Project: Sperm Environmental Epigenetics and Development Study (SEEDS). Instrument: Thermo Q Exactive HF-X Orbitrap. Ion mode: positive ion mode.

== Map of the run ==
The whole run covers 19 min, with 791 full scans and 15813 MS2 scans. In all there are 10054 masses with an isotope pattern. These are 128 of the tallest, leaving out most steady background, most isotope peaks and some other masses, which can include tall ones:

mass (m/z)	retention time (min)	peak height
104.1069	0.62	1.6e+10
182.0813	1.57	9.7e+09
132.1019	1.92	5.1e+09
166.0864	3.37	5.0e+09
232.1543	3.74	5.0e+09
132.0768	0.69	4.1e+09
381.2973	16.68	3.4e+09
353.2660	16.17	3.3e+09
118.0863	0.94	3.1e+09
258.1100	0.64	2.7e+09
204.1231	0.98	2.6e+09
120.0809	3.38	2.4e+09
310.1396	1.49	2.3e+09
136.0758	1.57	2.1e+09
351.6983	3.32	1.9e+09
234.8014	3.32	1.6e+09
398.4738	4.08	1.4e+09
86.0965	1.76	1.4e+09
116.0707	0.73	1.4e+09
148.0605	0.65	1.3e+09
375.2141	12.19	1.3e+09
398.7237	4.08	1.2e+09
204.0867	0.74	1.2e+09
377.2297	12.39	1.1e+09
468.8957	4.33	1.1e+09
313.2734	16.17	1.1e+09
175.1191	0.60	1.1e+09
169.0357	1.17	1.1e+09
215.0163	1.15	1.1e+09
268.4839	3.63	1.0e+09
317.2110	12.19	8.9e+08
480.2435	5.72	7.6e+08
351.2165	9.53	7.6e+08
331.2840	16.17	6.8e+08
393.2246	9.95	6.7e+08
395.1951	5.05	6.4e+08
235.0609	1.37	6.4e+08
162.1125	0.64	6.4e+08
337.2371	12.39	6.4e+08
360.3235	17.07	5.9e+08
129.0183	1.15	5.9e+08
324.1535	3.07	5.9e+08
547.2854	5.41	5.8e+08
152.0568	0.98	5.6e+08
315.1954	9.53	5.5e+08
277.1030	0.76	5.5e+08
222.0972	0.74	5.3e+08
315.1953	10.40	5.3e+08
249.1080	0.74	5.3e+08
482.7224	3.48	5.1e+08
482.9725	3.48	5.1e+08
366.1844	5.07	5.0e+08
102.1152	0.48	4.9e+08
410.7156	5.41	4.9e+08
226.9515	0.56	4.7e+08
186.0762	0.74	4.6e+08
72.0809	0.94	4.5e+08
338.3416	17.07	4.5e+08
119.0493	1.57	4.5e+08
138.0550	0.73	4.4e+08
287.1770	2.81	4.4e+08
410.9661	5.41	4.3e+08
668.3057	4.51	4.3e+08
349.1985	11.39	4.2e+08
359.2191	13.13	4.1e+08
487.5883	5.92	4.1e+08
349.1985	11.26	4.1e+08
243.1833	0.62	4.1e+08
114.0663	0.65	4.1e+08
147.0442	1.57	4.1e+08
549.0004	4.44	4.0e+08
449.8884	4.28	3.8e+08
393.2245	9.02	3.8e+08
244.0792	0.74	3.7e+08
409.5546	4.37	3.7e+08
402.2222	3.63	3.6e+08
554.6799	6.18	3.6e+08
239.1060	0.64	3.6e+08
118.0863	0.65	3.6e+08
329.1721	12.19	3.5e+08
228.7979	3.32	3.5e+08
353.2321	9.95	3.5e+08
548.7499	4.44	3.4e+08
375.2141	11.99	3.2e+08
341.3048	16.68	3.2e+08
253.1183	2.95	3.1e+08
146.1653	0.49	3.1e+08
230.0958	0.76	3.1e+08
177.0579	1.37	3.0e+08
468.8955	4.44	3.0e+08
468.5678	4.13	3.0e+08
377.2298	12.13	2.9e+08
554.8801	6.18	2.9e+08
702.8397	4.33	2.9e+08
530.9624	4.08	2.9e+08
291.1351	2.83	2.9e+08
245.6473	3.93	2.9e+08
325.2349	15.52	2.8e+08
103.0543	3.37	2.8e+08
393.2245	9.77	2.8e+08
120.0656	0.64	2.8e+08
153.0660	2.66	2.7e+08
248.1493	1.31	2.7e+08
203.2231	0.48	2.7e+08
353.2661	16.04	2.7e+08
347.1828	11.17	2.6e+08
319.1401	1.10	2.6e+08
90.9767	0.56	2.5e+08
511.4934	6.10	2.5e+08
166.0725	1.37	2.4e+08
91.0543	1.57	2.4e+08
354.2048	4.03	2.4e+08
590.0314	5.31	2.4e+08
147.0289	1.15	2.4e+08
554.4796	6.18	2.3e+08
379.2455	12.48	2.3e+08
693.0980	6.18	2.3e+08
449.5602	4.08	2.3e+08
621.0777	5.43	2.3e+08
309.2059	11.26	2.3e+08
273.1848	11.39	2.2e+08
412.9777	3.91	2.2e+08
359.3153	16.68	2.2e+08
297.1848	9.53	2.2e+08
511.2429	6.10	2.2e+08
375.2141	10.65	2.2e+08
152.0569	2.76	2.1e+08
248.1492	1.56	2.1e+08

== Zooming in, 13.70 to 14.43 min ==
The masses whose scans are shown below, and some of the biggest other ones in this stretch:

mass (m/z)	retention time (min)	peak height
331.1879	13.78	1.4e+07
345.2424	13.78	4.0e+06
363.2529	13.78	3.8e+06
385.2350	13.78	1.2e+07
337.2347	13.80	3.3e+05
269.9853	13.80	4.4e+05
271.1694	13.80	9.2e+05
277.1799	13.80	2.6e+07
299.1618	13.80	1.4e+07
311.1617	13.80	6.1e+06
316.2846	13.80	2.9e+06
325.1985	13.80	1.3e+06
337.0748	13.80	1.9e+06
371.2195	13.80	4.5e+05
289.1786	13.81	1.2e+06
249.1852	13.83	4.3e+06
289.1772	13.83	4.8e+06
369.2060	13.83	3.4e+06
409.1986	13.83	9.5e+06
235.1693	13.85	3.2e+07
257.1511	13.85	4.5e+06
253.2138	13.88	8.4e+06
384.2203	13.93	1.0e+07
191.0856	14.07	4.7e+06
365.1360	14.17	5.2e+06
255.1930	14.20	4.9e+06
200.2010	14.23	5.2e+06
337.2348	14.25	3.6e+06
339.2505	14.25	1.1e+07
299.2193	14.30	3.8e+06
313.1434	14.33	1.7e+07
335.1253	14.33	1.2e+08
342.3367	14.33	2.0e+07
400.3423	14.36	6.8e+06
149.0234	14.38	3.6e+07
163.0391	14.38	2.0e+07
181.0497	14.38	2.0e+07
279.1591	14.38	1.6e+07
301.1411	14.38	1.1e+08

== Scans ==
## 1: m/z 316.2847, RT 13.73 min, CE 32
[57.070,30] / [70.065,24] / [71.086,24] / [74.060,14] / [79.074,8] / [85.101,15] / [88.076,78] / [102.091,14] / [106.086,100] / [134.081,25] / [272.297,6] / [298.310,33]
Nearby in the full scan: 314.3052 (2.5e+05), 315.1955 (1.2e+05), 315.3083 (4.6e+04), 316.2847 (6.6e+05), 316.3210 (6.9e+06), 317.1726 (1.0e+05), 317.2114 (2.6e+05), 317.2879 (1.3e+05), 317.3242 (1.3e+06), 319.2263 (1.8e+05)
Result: Composition C18H38NO3+; not identified further. (p = 1.00).
Chance of each structure for C18H37NO3 [M+H]+: 0.25 N,N-bis(2-hydroxyethyl)tetradecanamide, CCCCCCCCCCCCCC(=O)N(CCO)CCO | 0.75 other

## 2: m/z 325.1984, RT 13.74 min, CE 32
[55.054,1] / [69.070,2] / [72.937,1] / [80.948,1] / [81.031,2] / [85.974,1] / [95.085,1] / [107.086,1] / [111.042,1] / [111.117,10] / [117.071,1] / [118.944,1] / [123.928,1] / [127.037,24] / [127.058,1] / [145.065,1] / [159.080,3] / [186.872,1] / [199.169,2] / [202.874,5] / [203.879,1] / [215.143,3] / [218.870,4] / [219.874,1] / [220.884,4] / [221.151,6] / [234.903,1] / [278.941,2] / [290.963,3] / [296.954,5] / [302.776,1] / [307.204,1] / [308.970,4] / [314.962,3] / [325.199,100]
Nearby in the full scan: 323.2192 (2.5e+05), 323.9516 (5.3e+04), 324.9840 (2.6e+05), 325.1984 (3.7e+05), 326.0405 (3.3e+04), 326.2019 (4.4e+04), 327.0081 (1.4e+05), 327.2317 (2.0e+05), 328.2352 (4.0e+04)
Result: C16H30NaO5+; most likely C16H30O5 as [M+Na]+. No structure assigned. (p = 0.91). Likely class: Carboxylic acids and derivatives.
Chance of each structure for C16H30O5 [M+Na]+: 0.07 CC(C)C(=O)OCC(C)(C)C(OC(=O)C(C)(C)O)C(C)C (in silico) | 0.03 CC(C)C(=O)OC(C(C)C)C(C)(C)COC(=O)C(C)(C)O (in silico) | 0.90 other

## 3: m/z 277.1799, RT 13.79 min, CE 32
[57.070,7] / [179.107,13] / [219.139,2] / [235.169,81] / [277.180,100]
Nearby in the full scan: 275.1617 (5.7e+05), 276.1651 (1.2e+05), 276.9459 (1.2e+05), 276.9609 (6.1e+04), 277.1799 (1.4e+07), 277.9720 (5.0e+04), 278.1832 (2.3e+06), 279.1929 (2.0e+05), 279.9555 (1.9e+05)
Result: Peaks explained: 235.169 C15H23O2+, 179.107 C11H15O2+. Composition C17H25O3+; not identified further. (p = 0.99)

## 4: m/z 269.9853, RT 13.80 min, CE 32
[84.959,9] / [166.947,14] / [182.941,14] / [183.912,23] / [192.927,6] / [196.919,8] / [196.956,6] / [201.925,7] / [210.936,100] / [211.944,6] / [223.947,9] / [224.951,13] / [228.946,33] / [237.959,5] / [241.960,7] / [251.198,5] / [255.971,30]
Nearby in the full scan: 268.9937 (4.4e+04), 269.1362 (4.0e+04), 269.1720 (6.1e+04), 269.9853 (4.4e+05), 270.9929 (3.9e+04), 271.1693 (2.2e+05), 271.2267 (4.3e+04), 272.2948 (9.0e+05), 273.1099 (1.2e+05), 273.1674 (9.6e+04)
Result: Likely inorganic or metal-containing ion. (p = 0.80)

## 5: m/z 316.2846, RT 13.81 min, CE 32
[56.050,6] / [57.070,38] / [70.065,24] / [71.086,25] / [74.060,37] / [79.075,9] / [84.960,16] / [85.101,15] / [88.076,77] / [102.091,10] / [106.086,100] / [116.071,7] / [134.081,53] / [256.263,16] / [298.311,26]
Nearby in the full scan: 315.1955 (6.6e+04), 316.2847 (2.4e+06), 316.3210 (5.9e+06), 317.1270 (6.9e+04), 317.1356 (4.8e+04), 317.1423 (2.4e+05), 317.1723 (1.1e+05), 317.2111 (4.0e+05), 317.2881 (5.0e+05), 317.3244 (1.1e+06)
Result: Composition C18H38NO3+; not identified further. (p = 1.00).
Chance of each structure for C18H37NO3 [M+H]+: 0.25 N,N-bis(2-hydroxyethyl)tetradecanamide, CCCCCCCCCCCCCC(=O)N(CCO)CCO | 0.75 other

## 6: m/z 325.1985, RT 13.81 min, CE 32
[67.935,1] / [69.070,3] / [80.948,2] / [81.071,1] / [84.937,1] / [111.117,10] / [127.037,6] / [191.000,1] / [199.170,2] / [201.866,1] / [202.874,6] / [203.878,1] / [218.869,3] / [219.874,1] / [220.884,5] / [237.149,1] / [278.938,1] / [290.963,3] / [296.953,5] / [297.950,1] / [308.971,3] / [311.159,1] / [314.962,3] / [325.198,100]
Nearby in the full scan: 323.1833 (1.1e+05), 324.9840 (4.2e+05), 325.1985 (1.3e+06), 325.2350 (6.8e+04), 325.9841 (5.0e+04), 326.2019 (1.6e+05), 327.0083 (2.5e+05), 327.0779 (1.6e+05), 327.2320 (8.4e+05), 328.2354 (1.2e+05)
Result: Assigned ions: 237.149 C14H21O3+, 199.170 C12H23O2+, 127.037 C4H8NaO3+, 111.117 C8H15+, 81.071 C6H9+, 69.070 C5H9+. C16H30NaO5+; most likely C16H30O5 as [M+Na]+. No structure assigned.

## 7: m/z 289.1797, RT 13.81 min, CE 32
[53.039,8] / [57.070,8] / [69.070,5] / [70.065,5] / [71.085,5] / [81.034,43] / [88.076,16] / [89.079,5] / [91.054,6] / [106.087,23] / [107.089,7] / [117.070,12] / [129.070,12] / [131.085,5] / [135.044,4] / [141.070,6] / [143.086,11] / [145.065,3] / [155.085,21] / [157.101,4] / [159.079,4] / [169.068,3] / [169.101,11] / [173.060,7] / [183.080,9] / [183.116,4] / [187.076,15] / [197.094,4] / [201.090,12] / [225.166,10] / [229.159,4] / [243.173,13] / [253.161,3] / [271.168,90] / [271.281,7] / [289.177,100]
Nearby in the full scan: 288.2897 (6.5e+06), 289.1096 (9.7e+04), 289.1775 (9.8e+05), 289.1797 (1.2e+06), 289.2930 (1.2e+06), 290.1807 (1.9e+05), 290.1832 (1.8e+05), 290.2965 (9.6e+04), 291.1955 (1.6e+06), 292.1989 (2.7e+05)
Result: Composition C18H25O3+; not identified further. The spectrum may be mixed.

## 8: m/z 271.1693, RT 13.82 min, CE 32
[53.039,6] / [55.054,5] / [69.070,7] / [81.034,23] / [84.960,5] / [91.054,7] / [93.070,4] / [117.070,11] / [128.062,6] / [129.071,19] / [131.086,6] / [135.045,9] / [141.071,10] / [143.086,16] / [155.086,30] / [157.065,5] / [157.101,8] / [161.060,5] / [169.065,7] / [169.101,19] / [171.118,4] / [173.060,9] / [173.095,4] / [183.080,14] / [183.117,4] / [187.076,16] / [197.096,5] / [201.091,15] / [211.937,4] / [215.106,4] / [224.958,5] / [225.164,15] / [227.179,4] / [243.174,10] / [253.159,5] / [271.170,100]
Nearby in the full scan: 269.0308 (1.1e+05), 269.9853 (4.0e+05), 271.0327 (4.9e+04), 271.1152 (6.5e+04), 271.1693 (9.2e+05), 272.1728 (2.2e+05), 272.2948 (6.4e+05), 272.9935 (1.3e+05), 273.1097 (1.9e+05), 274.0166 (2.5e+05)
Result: Assigned ions: 187.076 C12H11O2+, 169.101 C13H13+, 155.086 C12H11+, 143.086 C11H11+, 129.071 C10H9+, 81.034 C5H5O+. Composition C18H23O2+; not identified further. (p = 0.99)

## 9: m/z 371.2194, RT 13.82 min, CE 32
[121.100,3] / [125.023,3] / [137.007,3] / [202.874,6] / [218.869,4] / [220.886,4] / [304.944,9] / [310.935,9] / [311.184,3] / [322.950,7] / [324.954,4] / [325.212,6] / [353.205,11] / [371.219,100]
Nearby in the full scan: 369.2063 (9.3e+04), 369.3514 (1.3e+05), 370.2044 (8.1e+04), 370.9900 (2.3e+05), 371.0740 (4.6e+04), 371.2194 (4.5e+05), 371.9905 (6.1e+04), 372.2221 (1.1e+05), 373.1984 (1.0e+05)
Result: Ion formula probably C21H32NaO4+. Another ion of the same compound would help confirm this.

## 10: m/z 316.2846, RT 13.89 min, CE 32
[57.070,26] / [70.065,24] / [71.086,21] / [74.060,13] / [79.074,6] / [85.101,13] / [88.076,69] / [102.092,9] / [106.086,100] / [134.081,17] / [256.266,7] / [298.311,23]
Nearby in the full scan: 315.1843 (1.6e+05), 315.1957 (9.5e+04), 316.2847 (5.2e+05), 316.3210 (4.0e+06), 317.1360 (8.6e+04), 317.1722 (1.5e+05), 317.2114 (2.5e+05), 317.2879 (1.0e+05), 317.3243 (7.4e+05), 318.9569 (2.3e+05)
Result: C18H38NO3+; most likely C18H37NO3 as [M+H]+. No structure assigned. (p = 0.70) The spectrum may be mixed.
Chance of each structure for C18H37NO3 [M+H]+: 0.25 N,N-bis(2-hydroxyethyl)tetradecanamide, CCCCCCCCCCCCCC(=O)N(CCO)CCO | 0.75 other

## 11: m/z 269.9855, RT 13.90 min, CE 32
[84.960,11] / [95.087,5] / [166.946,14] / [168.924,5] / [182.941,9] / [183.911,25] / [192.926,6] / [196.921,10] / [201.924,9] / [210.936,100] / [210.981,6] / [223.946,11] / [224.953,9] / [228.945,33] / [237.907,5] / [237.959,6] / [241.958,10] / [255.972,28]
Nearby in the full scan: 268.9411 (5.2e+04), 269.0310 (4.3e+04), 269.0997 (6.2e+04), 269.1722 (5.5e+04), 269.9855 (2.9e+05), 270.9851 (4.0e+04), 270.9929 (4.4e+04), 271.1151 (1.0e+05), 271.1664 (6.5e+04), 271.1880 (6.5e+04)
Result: Likely inorganic or metal-containing ion. (p = 0.80)

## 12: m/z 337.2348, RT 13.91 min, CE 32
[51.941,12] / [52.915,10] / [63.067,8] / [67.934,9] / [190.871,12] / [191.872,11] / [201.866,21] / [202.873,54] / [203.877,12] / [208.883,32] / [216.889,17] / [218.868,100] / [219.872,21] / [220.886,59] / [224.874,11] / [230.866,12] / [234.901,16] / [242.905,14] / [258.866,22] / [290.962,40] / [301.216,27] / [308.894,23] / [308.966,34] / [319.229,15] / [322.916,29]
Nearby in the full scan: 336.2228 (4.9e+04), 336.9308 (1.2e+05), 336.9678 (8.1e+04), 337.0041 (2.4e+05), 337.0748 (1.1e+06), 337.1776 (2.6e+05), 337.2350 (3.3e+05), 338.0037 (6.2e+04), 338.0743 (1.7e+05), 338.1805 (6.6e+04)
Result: Ion formula probably C18H34NaO4+. Another ion of the same compound would help confirm this. The spectrum may be mixed.

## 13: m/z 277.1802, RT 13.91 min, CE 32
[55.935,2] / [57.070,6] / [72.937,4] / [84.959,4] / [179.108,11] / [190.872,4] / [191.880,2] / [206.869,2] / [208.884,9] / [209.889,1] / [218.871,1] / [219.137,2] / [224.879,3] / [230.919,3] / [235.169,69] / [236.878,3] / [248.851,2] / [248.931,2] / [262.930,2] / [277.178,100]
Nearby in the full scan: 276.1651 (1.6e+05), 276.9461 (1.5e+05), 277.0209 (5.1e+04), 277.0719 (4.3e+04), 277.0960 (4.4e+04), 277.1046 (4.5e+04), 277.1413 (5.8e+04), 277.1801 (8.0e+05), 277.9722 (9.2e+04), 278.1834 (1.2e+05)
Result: Ranked ion formulas (unconfirmed): C17H25O3+, score 0.21. Neutral losses: C2H2O to 235.169. By mass alone: 57.070 C4H9+.

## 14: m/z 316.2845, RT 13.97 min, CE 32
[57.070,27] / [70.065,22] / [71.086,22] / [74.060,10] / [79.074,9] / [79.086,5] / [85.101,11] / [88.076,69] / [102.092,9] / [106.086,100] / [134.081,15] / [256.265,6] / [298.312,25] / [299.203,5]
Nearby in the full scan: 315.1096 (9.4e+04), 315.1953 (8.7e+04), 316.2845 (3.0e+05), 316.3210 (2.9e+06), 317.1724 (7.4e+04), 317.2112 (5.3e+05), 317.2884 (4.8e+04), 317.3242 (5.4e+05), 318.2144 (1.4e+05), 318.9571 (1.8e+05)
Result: Composition C18H38NO3+; not identified further. (p = 1.00).
Chance of each structure for C18H37NO3 [M+H]+: 0.25 N,N-bis(2-hydroxyethyl)tetradecanamide, CCCCCCCCCCCCCC(=O)N(CCO)CCO | 0.75 other

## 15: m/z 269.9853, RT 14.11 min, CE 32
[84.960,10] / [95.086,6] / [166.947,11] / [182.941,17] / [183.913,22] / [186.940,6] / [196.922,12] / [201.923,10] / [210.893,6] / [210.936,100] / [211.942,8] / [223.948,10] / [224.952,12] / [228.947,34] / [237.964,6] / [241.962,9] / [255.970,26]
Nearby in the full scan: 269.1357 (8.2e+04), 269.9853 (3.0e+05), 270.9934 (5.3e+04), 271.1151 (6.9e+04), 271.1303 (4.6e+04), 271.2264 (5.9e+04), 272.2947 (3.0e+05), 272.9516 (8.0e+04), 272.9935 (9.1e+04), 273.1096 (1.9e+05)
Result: Likely inorganic or metal-containing ion. (p = 0.80)

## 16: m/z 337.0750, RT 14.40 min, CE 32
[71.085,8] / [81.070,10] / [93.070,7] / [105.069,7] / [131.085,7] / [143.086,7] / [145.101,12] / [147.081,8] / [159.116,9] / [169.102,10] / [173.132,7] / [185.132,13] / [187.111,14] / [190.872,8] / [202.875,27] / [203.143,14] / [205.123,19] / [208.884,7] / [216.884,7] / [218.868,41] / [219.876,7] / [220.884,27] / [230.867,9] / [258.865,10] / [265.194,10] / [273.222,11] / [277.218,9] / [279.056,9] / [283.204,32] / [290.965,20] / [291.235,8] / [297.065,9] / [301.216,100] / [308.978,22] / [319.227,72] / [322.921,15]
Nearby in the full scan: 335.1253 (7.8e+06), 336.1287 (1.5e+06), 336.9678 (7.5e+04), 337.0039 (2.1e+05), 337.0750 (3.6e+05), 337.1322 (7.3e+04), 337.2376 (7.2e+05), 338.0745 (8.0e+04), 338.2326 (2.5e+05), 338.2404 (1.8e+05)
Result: By mass alone: 169.102 C13H13+, 145.101 C11H13+, 143.086 C11H11+, 81.070 C6H9+, 71.085 C5H11+. The spectrum may be mixed.

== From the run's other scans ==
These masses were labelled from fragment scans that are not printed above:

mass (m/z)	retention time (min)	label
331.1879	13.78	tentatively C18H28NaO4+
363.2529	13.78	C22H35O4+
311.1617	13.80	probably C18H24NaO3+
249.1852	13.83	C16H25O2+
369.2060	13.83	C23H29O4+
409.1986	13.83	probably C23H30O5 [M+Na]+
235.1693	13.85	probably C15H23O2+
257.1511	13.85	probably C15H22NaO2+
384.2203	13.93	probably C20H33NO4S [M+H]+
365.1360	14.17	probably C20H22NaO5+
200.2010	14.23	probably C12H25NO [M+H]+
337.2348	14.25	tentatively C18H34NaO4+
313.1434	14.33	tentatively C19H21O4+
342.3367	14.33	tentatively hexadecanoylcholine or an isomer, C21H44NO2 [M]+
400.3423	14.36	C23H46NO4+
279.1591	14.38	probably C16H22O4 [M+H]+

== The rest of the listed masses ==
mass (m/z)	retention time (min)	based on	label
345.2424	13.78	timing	probably [M+H-H2O]+ of the molecule that gives 363.2529 (C22H34O4)
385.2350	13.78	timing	probably [M+Na]+ of the molecule that gives 363.2529 (C22H34O4)
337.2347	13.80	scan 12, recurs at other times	tentatively C18H34NaO4+ (the spectrum may be mixed) (perhaps background, or a peak's tail)
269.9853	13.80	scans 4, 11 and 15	probably an inorganic or metal-containing ion
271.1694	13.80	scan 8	C18H23O2+
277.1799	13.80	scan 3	C17H25O3+
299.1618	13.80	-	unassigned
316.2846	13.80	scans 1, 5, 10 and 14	probably C18H37NO3 [M+H]+ (the spectrum may be mixed)
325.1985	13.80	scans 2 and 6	probably C16H30O5 [M+Na]+
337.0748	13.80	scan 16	unassigned
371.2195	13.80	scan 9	tentatively C21H32NaO4+
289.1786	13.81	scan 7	probably C18H25O3+ (the spectrum may be mixed)
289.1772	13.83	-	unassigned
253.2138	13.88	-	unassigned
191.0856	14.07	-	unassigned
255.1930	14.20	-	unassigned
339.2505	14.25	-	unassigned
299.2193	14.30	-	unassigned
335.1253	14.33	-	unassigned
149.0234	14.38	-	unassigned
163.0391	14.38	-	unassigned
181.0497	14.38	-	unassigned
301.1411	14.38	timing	probably [M+Na]+ of the molecule that gives 279.1591 (C16H22O4)

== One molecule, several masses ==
- At 13.78 min, 3 masses probably come from one molecule, C22H34O4: 363.2529 [M+H]+, 385.2350 [M+Na]+ and 345.2424 [M+H-H2O]+.
- At 14.38 min, 2 masses probably come from one molecule, C16H22O4: 279.1591 [M+H]+ and 301.1411 [M+Na]+.